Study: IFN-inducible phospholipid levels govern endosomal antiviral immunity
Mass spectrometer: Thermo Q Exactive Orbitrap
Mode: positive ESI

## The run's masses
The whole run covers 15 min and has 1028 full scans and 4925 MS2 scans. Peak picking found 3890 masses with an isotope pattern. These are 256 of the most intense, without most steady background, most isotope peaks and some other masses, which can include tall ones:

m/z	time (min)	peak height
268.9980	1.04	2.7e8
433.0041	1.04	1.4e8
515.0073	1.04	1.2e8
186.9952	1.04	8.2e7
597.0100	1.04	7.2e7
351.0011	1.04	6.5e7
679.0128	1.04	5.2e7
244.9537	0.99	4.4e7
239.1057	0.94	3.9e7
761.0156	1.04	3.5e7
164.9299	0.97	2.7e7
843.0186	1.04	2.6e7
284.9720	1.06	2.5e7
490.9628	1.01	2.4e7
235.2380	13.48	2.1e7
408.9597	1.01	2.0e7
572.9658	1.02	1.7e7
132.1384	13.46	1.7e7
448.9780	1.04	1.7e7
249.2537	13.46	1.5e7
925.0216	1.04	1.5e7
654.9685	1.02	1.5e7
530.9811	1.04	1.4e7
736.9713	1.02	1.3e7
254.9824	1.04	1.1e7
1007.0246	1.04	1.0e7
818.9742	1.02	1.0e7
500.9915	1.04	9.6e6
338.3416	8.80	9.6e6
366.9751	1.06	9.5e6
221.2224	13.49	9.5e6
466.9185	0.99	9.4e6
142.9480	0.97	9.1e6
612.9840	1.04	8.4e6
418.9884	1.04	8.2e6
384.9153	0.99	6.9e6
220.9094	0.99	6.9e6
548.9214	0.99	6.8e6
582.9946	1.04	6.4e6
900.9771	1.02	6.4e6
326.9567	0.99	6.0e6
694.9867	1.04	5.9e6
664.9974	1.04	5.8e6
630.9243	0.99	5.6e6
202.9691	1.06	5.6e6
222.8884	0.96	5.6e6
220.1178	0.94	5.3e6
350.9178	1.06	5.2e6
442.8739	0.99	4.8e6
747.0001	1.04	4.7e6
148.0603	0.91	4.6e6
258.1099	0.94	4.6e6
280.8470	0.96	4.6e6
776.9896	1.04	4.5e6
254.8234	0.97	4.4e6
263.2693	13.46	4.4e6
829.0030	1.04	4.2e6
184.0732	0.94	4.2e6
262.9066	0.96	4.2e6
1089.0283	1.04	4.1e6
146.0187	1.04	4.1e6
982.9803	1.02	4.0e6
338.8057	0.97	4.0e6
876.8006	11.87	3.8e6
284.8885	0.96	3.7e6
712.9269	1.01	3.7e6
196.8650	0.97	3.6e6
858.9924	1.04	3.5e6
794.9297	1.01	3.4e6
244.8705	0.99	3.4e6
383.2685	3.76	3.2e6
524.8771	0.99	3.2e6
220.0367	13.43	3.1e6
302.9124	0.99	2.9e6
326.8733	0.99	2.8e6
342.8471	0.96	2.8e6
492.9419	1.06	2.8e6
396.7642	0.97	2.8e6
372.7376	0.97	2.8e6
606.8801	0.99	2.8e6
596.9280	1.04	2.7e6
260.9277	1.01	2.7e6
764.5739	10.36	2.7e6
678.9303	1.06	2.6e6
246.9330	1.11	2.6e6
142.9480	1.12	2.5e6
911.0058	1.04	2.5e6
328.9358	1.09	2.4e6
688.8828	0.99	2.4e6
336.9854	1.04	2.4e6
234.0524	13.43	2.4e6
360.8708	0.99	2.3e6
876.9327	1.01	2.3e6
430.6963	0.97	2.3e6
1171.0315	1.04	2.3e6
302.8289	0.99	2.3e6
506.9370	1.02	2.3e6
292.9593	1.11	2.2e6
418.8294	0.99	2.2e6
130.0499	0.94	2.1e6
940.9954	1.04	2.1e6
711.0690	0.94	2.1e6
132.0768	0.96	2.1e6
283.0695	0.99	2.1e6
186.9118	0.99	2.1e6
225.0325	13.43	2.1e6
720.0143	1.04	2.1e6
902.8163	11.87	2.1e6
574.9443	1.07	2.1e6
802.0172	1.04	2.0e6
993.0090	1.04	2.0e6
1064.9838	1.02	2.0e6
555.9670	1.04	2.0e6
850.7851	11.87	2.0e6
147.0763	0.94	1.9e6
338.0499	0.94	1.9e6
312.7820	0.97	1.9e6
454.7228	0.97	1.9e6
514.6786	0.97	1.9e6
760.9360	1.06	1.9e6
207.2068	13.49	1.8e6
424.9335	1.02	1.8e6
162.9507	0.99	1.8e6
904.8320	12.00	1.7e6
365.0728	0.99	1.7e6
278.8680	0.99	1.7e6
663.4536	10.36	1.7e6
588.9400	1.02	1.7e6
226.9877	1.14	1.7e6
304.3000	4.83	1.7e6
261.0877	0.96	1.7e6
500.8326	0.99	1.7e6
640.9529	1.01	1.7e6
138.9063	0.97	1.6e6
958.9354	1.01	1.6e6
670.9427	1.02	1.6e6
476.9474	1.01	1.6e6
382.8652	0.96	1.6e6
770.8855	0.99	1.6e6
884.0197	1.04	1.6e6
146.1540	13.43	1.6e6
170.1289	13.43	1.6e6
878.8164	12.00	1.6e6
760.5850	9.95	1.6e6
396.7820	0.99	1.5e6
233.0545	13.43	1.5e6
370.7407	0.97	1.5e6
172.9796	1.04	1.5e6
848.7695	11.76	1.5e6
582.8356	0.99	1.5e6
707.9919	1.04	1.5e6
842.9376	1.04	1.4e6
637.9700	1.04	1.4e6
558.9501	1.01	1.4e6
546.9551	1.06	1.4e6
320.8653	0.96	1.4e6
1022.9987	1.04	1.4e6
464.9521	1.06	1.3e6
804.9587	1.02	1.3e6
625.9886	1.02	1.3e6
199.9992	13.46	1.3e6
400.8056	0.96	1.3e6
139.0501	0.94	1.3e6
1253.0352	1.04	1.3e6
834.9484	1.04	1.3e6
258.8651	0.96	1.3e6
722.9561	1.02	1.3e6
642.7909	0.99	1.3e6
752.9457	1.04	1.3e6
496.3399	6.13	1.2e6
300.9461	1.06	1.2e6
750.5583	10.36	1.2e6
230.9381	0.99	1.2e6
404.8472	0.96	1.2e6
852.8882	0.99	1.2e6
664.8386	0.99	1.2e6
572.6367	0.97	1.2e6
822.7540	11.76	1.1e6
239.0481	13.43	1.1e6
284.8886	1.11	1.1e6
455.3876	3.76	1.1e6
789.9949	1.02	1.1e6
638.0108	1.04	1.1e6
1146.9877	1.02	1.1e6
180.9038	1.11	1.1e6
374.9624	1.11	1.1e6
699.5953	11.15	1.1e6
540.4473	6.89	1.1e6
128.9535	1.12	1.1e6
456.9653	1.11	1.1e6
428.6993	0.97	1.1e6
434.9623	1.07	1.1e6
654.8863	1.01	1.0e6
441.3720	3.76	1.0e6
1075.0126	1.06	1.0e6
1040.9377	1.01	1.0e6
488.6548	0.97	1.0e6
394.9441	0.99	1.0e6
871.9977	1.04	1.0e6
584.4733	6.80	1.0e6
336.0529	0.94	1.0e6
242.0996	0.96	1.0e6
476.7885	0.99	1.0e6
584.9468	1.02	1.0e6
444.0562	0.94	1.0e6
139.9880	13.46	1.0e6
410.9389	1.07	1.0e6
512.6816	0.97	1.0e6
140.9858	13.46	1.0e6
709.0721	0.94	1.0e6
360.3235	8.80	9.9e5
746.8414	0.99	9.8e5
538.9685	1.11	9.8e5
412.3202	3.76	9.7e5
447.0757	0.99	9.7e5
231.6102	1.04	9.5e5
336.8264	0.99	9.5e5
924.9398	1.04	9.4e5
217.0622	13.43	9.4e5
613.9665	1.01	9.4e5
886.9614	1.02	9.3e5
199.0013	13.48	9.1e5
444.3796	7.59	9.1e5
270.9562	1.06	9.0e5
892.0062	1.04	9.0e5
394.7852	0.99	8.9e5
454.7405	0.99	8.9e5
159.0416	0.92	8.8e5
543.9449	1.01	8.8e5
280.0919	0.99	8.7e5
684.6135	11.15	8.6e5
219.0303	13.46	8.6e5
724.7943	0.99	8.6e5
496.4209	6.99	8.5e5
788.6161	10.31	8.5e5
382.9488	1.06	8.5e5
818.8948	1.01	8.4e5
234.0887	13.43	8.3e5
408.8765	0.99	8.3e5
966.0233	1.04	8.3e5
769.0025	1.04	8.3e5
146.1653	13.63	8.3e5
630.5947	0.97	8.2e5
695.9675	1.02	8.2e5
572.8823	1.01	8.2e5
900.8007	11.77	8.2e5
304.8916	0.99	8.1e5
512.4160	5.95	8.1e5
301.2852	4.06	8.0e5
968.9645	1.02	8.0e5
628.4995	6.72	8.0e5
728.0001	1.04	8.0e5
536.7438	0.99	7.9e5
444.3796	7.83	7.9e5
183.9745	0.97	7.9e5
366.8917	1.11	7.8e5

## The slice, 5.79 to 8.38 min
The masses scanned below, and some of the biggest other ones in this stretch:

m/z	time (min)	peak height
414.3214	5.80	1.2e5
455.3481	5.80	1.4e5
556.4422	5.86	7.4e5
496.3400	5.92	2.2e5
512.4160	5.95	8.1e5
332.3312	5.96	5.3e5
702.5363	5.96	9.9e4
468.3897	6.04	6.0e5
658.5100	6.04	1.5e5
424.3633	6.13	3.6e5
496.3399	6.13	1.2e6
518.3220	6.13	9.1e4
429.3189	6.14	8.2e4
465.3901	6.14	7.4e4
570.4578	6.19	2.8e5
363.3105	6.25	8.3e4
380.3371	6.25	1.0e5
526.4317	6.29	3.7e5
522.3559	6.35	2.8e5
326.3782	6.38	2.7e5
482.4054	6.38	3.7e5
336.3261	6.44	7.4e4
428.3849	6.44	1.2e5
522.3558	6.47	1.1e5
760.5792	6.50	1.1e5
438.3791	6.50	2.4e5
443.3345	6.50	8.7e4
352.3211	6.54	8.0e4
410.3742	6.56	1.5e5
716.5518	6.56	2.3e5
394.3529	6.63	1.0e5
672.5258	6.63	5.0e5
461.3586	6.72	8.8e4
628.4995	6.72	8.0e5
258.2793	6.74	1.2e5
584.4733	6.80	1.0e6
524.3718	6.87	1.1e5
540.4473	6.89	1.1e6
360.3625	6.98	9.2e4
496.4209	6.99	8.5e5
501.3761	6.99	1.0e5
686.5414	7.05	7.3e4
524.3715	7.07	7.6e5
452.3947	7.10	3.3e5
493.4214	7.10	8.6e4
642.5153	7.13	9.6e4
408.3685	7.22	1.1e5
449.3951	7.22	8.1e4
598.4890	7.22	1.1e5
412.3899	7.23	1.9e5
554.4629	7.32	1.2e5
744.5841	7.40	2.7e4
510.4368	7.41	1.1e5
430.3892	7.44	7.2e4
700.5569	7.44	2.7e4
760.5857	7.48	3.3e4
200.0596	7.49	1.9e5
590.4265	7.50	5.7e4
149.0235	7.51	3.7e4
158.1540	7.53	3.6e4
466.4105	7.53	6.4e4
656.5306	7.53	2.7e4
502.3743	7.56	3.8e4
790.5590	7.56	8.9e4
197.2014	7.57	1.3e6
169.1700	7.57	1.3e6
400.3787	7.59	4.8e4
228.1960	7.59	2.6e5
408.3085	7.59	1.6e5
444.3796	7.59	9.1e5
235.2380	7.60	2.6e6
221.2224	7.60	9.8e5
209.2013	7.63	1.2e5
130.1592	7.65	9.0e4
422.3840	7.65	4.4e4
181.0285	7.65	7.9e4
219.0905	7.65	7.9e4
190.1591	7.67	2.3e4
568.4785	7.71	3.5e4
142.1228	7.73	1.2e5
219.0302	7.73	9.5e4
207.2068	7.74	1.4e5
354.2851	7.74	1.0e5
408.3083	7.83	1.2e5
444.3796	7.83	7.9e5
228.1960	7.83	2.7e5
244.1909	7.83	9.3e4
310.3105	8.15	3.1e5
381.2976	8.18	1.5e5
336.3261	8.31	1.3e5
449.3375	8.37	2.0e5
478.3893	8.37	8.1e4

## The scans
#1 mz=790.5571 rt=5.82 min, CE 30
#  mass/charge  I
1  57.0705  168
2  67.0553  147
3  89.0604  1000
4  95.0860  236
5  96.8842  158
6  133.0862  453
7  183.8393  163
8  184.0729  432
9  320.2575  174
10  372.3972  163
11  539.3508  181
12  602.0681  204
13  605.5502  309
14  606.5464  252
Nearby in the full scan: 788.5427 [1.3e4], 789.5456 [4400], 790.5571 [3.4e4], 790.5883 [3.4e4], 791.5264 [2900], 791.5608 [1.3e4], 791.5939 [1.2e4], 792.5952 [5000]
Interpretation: Lipid: PS 36:1 (C42H80NO10P, [M+H]+).
Annotated peaks: 57.0705: C4H9+; 67.0553: C5H7+; 95.0860: C7H11+; 606.5464: C38H72NO4+

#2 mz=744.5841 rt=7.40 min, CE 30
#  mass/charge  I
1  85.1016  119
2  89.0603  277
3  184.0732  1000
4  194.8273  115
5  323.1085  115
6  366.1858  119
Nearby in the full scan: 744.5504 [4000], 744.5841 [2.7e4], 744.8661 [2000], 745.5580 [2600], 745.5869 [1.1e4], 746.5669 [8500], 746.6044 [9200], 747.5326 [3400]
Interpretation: Small ions: 89.0603 C4H9O2+, 85.1016 C6H13+. No confident formula. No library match.

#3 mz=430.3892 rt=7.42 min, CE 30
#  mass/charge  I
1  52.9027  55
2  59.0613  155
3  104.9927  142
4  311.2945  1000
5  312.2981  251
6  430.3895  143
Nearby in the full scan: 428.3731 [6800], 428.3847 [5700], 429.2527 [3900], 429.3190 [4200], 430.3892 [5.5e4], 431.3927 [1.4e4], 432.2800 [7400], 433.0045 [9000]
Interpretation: Tentative composition C25H52NO4+.

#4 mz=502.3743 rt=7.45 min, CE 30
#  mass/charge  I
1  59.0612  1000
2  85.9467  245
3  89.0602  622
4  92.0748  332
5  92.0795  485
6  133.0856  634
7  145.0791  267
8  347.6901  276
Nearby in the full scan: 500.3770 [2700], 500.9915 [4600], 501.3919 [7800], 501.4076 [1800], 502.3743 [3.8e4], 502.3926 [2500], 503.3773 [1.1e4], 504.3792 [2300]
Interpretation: Composition C27H52NO7+; not identified further. This scan alone may not settle the call. Some main peaks are unassigned, so the spectrum may be mixed.

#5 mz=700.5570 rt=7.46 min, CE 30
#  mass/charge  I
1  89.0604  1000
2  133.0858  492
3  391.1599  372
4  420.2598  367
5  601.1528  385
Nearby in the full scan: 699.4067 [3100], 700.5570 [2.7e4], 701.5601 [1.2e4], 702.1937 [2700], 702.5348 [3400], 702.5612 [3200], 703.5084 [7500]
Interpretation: [M+NH4]+ of C36H74O11; a weak lead is CCCCCCCCCCCCCCCCOCCOCCOCCOCCOCCOCCOCCOCCOCCOCCO or something close to it. Confidence 0.51.
Annotated peaks: 89.0604: C4H9O2+; 133.0858: C6H13O3+
Chance of each structure for C36H74O11 [M+NH4]+: CCCCCCCCCCCCCCCCOCCOCCOCCOCCOCCOCCOCCOCCOCCOCCO: 0.41; CCCCCCCCOCCOCCOCCOCCOCCOCCOCCOCCOCCOCCOCCCCCCCC: 0.04; something else: 0.55

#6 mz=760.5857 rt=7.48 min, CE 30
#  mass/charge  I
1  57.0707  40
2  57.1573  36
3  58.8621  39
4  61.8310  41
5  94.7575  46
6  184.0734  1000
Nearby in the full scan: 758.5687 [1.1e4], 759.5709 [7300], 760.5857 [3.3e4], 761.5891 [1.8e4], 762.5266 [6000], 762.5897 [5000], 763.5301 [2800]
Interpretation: Likely the lipid PC 34:1 (C42H82NO8P, [M+H]+). This scan alone may not settle the call. Confidence 0.83.
Annotated peaks: 184.0734: C5H15NO4P+

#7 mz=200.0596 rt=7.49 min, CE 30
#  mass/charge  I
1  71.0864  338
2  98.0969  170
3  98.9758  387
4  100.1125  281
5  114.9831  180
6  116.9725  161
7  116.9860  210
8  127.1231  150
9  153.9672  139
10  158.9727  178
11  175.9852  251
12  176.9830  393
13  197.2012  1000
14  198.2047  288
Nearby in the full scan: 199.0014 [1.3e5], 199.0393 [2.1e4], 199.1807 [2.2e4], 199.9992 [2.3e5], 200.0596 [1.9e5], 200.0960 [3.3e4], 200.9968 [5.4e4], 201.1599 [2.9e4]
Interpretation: No confident formula. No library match. The spectrum may be mixed.

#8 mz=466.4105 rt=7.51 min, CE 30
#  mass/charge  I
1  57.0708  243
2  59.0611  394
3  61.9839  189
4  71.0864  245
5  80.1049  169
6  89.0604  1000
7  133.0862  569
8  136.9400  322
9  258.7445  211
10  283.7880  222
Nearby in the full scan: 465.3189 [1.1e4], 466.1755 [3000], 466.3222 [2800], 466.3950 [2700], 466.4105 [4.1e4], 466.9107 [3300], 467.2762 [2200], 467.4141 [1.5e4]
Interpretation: Tentative composition C25H56NO6+. This spectrum alone may not be enough to confirm it. Confidence 0.79.
Annotated peaks: 57.0708: C4H9+; 71.0864: C5H11+

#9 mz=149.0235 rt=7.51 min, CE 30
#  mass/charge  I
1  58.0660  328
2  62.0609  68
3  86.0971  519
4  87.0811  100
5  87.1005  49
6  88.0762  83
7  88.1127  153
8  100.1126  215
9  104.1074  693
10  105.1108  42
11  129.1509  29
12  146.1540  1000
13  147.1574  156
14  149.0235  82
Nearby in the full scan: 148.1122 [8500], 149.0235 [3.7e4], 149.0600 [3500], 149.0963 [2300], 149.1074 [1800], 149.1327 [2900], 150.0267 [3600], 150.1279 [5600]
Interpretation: No confident formula. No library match.

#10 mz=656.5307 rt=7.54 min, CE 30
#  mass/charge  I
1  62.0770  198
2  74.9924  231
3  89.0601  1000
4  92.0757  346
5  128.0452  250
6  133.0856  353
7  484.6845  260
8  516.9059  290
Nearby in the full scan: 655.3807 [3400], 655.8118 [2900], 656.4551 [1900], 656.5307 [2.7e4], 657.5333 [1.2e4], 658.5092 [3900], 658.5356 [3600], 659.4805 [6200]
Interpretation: Tentative composition C34H74NO10+. Some main peaks are unassigned, so the spectrum may be mixed.

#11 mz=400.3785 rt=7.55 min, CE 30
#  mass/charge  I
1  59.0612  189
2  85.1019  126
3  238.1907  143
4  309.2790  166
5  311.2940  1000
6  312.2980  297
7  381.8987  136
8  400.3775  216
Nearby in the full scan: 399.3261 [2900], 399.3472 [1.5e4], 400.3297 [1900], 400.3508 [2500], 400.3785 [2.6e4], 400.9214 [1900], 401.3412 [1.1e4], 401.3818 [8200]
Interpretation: Composition C24H50NO3+; not identified further. This scan alone may not settle the call.

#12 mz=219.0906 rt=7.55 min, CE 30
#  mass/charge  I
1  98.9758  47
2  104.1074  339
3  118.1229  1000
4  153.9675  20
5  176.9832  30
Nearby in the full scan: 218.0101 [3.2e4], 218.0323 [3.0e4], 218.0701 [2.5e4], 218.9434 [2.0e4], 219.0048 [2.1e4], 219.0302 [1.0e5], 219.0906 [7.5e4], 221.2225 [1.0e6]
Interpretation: Small ions: 118.1229 C6H16NO+, 104.1074 C5H14NO+. No confident formula. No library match. The spectrum may be mixed.

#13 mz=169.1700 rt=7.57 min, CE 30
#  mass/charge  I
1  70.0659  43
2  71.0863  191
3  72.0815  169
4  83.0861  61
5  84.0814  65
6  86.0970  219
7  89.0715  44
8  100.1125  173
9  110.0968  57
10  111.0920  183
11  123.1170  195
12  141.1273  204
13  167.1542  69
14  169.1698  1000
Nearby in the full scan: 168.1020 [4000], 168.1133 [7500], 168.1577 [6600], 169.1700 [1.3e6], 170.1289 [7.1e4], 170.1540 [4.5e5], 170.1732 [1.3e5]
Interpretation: Tentative composition C10H21N2+. Confidence 0.56.
Annotated peaks: 70.0659: C4H8N+ loss of C6H13N; 71.0863: C5H11+ loss of C5H10N2; 72.0815: C4H10N+ loss of C6H11N; 83.0861: C6H11+ loss of C4H10N2; 84.0814: C5H10N+ loss of C5H11N; 86.0970: C5H12N+ loss of C5H9N; 100.1125: C6H14N+ loss of C4H7N; 110.0968: C7H12N+ loss of C3H9N; 111.0920: C6H11N2+ loss of C4H10; 123.1170: C9H15+ loss of CH6N2; 169.1698: C10H21N2+ (precursor)

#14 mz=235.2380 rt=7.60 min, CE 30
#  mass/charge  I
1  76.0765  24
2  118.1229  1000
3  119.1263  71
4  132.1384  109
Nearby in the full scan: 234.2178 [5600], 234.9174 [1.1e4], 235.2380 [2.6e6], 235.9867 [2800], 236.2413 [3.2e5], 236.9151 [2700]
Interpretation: Tentative composition C12H31N2O2+. This spectrum alone may not be enough to confirm it. Confidence 0.67.
Annotated peaks: 118.1229: C6H16NO+; 132.1384: C7H18NO+

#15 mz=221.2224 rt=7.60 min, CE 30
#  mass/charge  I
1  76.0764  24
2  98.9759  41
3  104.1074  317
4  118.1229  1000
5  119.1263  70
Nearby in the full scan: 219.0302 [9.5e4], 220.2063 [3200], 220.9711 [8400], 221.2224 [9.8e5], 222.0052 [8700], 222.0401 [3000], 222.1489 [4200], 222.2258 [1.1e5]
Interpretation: Small ions: 118.1229 C6H16NO+, 104.1074 C5H14NO+. No confident formula. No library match.

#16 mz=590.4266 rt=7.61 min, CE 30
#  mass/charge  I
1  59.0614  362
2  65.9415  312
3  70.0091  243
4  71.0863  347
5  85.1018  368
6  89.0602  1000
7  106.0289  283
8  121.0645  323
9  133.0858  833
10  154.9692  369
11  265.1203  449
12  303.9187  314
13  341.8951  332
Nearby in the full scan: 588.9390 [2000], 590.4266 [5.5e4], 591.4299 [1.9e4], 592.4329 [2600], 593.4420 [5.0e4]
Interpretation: Tentative composition C31H60NO9+. Confidence 0.79.
Annotated peaks: 71.0863: C5H11+; 85.1018: C6H13+; 121.0645: C8H9O+

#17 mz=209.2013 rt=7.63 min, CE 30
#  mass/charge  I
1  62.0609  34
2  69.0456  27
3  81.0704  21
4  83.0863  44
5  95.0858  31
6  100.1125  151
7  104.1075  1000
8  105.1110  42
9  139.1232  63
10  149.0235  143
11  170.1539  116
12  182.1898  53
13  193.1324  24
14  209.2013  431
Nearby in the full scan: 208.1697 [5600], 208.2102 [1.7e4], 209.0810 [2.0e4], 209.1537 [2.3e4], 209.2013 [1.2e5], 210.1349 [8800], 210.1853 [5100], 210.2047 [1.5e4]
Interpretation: Tentative composition C13H25N2+. This spectrum alone may not be enough to confirm it. Some main peaks are unassigned, so the spectrum may be mixed.

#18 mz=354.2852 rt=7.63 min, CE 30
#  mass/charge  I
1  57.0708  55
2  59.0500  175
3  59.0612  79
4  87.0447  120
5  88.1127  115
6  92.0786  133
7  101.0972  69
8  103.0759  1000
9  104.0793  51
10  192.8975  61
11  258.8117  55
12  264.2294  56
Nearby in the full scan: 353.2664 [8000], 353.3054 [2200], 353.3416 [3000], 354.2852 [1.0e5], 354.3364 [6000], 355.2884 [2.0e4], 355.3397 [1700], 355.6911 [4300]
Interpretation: C17H40NO6+; most likely C17H36O6 as [M+NH4]+. No structure assigned. This scan alone may not settle the call. Confidence 0.88.
Annotated peaks: 57.0708: C4H9+; 59.0500: C3H7O+; 87.0447: C4H7O2+; 101.0972: C6H13O+; 103.0759: C5H11O2+
Chance of each structure for C17H36O6 [M+NH4]+: CCCCOCCOCCOCOCCOCCOCCCC: 0.38; something else: 0.62

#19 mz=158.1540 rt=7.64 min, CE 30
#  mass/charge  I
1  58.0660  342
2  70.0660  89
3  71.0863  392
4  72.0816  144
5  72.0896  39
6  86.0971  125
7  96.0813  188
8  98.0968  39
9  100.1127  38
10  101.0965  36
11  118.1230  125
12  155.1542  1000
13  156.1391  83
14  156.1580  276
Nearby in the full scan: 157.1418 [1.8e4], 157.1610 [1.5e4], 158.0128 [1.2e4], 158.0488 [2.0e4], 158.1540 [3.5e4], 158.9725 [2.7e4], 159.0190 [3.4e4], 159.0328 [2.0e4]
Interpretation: C9H20NO+; most likely C9H19NO as [M+H]+. No structure assigned. Confidence 0.76. The spectrum may be mixed.
Annotated peaks: 58.0660: C3H8N+; 70.0660: C4H8N+ loss of C5H12O; 71.0863: C5H11+ loss of C4H9NO; 72.0816: C4H10N+ loss of C5H10O; 86.0971: C5H12N+ loss of C4H8O; 96.0813: C6H10N+; 118.1230: C6H16NO+ loss of C3H4

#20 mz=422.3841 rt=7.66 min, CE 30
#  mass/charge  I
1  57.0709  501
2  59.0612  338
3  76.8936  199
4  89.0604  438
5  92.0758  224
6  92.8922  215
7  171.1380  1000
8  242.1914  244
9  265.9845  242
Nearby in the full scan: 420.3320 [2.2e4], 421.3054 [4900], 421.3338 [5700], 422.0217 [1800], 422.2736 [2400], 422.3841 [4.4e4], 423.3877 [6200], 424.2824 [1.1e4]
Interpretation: C23H52NO5+; most likely C23H48O5 as [M+NH4]+. No structure assigned. This scan alone may not settle the call. Confidence 0.73.
Annotated peaks: 57.0709: C4H9+; 171.1380: C10H19O2+
Chance of each structure for C23H48O5 [M+NH4]+: 2-[2-[2-(2-pentadecoxyethoxy)ethoxy]ethoxy]ethanol, CCCCCCCCCCCCCCCOCCOCCOCCOCCO: 0.33; 1-[2-[2-[2-(2-heptoxyethoxy)ethoxy]ethoxy]ethoxy]octane, CCCCCCCCOCCOCCOCCOCCOCCCCCCC: 0.07; 1-[2-[2-[2-(2-pentoxyethoxy)ethoxy]ethoxy]ethoxy]decane, CCCCCCCCCCOCCOCCOCCOCCOCCCCC: 0.03; something else: 0.57

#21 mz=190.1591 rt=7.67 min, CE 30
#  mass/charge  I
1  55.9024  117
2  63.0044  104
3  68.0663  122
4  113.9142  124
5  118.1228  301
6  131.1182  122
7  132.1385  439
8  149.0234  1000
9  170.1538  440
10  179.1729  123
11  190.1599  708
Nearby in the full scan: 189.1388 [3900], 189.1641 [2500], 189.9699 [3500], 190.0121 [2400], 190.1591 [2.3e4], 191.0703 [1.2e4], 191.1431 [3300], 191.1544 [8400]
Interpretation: Mass differences fit HF to 170.1538. No confident formula. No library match.

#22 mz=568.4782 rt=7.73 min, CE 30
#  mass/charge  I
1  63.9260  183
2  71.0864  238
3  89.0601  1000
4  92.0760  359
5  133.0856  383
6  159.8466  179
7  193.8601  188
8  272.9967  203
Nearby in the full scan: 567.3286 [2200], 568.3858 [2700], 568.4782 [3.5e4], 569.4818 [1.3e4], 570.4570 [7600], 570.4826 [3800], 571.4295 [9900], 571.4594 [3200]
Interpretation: C30H66NO8+; most likely C30H62O8 as [M+NH4]+. No structure assigned. This scan alone may not settle the call. Confidence 0.77.
Annotated peaks: 71.0864: C5H11+
Chance of each structure for C30H62O8 [M+NH4]+: CCCCCCCCCCCCCCCCOCCOCCOCCOCCOCCOCCOCCO: 0.33; CCCCCCCCOCCOCCOCCOCCOCCOCCOCCOCCCCCCCC: 0.10; CCCCCCCCCCOCCOCCOCCOCCOCCOCCOCCOCCCCCC: 0.07; something else: 0.50

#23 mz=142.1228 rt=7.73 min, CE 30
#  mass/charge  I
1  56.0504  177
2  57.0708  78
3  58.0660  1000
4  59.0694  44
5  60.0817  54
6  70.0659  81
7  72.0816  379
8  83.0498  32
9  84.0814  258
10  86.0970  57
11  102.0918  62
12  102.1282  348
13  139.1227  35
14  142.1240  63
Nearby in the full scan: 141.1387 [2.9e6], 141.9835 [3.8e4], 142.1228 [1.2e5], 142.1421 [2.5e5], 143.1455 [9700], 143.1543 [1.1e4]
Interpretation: C8H16NO+; most likely C8H15NO as [M+H]+. No structure assigned. Confidence 0.80. The spectrum may be mixed.
Annotated peaks: 56.0504: C3H6N+ loss of C5H10O; 57.0708: C4H9+ loss of C4H7NO; 58.0660: C3H8N+ loss of C5H8O; 60.0817: C3H10N+ loss of C5H6O; 70.0659: C4H8N+ loss of C4H8O; 72.0816: C4H10N+ loss of C4H6O; 84.0814: C5H10N+ loss of C3H6O; 86.0970: C5H12N+ loss of C3H4O; 102.0918: C5H12NO+ loss of C3H4; 142.1240: C8H16NO+ (precursor)

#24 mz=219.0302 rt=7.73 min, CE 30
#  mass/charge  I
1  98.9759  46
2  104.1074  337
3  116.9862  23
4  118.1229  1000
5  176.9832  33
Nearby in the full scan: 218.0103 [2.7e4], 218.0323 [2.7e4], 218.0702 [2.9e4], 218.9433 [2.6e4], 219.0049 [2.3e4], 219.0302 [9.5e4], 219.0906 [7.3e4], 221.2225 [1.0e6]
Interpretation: No confident formula. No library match. The spectrum may be mixed.

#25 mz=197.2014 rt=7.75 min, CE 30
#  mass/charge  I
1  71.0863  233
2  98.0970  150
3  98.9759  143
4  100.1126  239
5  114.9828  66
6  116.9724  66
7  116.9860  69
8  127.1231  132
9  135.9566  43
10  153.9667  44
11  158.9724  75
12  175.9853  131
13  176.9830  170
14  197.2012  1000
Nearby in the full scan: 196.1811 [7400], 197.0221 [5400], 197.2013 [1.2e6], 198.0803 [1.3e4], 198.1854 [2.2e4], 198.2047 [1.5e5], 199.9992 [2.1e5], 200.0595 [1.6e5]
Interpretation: Tentative composition C12H25N2+. This spectrum alone may not be enough to confirm it.

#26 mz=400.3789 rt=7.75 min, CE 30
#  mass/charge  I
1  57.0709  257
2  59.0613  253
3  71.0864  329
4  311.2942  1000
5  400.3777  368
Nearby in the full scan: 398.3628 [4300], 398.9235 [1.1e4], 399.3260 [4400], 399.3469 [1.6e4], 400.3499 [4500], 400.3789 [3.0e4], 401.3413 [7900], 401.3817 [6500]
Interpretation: Tentative composition C24H50NO3+. This scan alone may not settle the call.

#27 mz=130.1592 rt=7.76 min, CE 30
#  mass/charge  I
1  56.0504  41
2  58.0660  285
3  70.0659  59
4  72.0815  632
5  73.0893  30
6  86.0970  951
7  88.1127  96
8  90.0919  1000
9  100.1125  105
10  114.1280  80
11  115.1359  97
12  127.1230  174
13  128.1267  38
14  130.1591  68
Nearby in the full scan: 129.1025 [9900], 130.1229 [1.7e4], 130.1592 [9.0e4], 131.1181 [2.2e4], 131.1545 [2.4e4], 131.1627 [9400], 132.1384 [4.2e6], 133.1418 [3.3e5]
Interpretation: Composition C8H20N+; not identified further. Confidence 0.95. Likely class: Organonitrogen compounds.
Annotated peaks: 58.0660: C3H8N+ loss of C5H12; 72.0815: C4H10N+ loss of C4H10; 86.0970: C5H12N+ loss of C3H8; 88.1127: C5H14N+ loss of C3H6; 100.1125: C6H14N+ loss of C2H6; 114.1280: C7H16N+ loss of CH4; 130.1591: C8H20N+ (precursor)
Chance of each structure for C8H20N [M]+: diethyl-methyl-propylazanium, CCC[N+](C)(CC)CC: 0.06; Tetraethylammonium, CC[N+](CC)(CC)CC: 0.04; something else: 0.90

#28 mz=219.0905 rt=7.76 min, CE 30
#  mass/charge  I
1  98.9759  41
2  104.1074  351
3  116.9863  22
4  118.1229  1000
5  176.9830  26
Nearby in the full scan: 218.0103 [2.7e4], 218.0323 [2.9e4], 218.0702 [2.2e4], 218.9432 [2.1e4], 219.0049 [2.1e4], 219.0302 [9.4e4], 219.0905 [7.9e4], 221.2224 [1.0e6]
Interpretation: Small ions: 118.1229 C6H16NO+, 104.1074 C5H14NO+. No confident formula. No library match. The spectrum may be mixed.

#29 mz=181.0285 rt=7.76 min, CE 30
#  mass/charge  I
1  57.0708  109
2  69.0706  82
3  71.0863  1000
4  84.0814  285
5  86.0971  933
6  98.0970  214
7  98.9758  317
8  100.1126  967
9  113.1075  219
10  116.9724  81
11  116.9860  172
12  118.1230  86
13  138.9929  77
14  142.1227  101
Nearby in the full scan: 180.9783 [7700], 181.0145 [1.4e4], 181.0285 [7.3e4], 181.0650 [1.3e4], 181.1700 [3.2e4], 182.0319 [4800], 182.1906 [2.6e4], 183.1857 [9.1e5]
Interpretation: Small ions: 69.0706 C5H9+. No confident formula. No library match. The spectrum may be mixed.

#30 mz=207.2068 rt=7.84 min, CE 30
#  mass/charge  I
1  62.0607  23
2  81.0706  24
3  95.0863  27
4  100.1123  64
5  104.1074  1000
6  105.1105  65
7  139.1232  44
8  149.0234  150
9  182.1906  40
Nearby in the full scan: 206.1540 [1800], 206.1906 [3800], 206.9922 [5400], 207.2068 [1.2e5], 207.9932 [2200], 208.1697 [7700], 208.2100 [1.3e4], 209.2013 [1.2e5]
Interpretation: Possibly a dimer of the ion at 104.1074. Small ions: 104.1074 C5H14NO+. No confident formula. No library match.

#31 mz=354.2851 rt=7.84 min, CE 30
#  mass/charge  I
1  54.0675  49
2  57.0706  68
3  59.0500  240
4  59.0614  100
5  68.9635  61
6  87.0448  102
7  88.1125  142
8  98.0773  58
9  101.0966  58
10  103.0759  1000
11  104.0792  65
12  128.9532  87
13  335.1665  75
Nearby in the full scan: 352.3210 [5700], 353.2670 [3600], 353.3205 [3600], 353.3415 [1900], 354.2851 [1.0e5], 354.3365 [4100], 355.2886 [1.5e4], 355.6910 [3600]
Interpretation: C17H40NO6+; most likely C17H36O6 as [M+NH4]+. No structure assigned. Confidence 0.88. Likely class: Organooxygen compounds. This scan alone may not settle the call.
Annotated peaks: 57.0706: C4H9+; 59.0500: C3H7O+; 87.0448: C4H7O2+; 101.0966: C6H13O+; 103.0759: C5H11O2+
Chance of each structure for C17H36O6 [M+NH4]+: CCCCOCCOCCOCOCCOCCOCCCC: 0.38; something else: 0.62

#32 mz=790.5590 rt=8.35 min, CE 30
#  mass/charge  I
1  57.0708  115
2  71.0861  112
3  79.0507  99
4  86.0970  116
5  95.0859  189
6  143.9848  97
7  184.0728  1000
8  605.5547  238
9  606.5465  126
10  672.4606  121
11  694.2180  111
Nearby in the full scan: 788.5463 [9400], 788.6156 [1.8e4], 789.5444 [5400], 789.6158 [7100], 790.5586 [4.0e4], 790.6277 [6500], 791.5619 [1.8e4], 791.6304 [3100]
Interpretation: Tentative composition C42H81NO10P+. Confidence 0.89.
Annotated peaks: 57.0708: C4H9+; 71.0861: C5H11+; 86.0970: C5H12N+; 95.0859: C7H11+; 143.9848: C4H3NO3P+; 605.5547: C39H73O4+; 606.5465: C38H72NO4+

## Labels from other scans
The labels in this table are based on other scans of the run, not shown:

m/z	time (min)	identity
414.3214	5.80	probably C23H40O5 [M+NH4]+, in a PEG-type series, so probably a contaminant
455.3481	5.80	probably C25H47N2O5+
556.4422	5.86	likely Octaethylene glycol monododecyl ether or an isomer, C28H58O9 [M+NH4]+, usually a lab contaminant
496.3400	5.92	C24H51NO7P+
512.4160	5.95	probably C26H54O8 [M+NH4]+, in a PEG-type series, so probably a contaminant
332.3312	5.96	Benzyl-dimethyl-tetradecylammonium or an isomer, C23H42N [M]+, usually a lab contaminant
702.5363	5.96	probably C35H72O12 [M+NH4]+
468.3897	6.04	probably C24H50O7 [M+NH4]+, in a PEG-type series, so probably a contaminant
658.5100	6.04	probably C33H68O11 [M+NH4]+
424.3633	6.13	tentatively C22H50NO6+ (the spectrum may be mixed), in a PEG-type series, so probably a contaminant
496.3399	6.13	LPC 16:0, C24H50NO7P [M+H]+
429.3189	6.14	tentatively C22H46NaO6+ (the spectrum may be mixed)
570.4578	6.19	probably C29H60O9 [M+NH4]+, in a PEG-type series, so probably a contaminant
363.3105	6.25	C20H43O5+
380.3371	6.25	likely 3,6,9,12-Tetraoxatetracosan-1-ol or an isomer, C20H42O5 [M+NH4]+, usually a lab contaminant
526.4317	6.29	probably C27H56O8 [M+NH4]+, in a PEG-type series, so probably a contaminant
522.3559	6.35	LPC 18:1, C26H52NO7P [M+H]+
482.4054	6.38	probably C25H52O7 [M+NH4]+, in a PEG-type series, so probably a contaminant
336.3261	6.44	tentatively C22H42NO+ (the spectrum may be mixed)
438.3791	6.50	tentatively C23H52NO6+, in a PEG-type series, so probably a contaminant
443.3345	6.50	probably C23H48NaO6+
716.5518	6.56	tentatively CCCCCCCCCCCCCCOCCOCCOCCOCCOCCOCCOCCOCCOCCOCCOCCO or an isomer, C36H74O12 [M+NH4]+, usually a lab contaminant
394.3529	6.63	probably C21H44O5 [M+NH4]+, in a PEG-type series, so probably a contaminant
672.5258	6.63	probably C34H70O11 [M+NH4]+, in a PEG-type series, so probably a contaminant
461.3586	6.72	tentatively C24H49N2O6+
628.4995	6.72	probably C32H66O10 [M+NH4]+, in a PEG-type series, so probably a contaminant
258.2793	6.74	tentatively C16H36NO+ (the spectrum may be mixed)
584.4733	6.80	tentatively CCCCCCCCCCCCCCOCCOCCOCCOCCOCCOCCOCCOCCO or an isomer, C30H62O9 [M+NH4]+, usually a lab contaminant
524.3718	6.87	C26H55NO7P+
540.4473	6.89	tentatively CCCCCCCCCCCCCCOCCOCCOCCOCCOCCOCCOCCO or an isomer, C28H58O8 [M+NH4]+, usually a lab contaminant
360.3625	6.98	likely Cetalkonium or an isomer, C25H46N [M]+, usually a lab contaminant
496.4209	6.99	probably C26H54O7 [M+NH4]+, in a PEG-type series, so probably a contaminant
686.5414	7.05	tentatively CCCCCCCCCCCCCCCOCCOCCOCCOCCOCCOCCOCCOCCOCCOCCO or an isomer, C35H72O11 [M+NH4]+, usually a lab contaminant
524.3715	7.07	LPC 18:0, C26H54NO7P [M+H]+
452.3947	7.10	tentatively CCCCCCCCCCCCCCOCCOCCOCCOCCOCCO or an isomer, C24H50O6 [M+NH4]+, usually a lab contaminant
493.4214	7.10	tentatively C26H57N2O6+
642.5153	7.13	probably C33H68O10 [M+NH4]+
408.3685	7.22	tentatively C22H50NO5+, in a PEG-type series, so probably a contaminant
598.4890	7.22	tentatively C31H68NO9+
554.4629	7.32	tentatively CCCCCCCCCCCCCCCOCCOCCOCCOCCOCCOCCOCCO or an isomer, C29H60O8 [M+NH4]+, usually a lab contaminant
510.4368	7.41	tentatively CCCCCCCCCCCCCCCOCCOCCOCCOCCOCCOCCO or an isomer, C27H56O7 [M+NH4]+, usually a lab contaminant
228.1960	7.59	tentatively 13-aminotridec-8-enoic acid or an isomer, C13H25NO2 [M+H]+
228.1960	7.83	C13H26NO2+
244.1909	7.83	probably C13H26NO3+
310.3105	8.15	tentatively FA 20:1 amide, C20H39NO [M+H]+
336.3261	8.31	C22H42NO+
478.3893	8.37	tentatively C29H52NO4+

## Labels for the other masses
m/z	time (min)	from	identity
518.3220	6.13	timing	probably [M+Na]+ of the molecule that gives 496.3399 (LPC 16:0)
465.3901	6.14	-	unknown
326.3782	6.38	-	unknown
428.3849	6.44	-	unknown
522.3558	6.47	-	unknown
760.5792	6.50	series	likely a PEG-type polymer or detergent, in a series 44.026 Da apart in neutral mass
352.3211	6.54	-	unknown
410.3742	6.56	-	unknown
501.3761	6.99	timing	probably [M+Na]+ of the molecule that gives 496.4209 (C26H54O7), in a PEG-type series, so probably a contaminant
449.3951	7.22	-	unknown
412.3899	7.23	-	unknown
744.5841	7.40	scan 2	unknown
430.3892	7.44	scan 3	tentatively C25H52NO4+
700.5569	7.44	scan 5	tentatively CCCCCCCCCCCCCCCCOCCOCCOCCOCCOCCOCCOCCOCCOCCOCCO or an isomer, C36H74O11 [M+NH4]+, usually a lab contaminant
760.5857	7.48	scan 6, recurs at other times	likely PC 34:1, C42H82NO8P [M+H]+ (perhaps background, or a peak's tail)
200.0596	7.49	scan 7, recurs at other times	unknown (perhaps background, or a peak's tail)
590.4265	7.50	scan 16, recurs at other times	tentatively C31H60NO9+ (perhaps background, or a peak's tail)
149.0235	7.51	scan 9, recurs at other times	unknown (perhaps background, or a peak's tail)
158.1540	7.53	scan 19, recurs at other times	probably C9H19NO [M+H]+ (the spectrum may be mixed) (perhaps background, or a peak's tail)
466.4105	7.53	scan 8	tentatively C25H56NO6+
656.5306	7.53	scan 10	tentatively C34H74NO10+ (the spectrum may be mixed)
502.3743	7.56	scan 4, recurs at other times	probably C27H52NO7+ (the spectrum may be mixed) (perhaps background, or a peak's tail)
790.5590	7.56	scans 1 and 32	PS 36:1, C42H80NO10P [M+H]+
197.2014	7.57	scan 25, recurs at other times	tentatively C12H25N2+ (perhaps background, or a peak's tail)
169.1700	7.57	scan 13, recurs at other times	tentatively C10H21N2+ (perhaps background, or a peak's tail)
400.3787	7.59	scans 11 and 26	probably C24H50NO3+
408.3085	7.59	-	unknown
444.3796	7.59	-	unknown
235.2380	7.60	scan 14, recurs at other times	tentatively C12H31N2O2+ (perhaps background, or a peak's tail)
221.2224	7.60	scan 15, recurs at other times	unknown (perhaps background, or a peak's tail)
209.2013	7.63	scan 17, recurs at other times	tentatively C13H25N2+ (the spectrum may be mixed) (perhaps background, or a peak's tail)
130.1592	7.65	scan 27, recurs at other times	C8H20N+ (perhaps background, or a peak's tail)
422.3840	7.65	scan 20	probably C23H48O5 [M+NH4]+
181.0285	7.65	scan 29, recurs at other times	unknown (perhaps background, or a peak's tail)
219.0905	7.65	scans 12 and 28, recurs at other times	unknown (perhaps background, or a peak's tail)
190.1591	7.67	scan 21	unknown
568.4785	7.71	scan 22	probably C30H62O8 [M+NH4]+
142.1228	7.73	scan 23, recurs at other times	probably C8H15NO [M+H]+ (the spectrum may be mixed) (perhaps background, or a peak's tail)
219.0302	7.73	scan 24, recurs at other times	unknown (perhaps background, or a peak's tail)
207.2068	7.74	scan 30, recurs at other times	unknown (perhaps background, or a peak's tail)
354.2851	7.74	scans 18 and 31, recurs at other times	probably C17H36O6 [M+NH4]+ (perhaps background, or a peak's tail)
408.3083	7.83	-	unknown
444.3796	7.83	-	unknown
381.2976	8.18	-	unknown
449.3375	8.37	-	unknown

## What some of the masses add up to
- At 6.13 min, 2 masses probably come from one molecule, LPC 16:0 (C24H50NO7P): 496.3399 [M+H]+ and 518.3220 [M+Na]+.
- At 6.99 min, 2 masses probably come from one molecule, C26H54O7, in a PEG-type series, so probably a contaminant: 496.4209 [M+NH4]+ and 501.3761 [M+Na]+.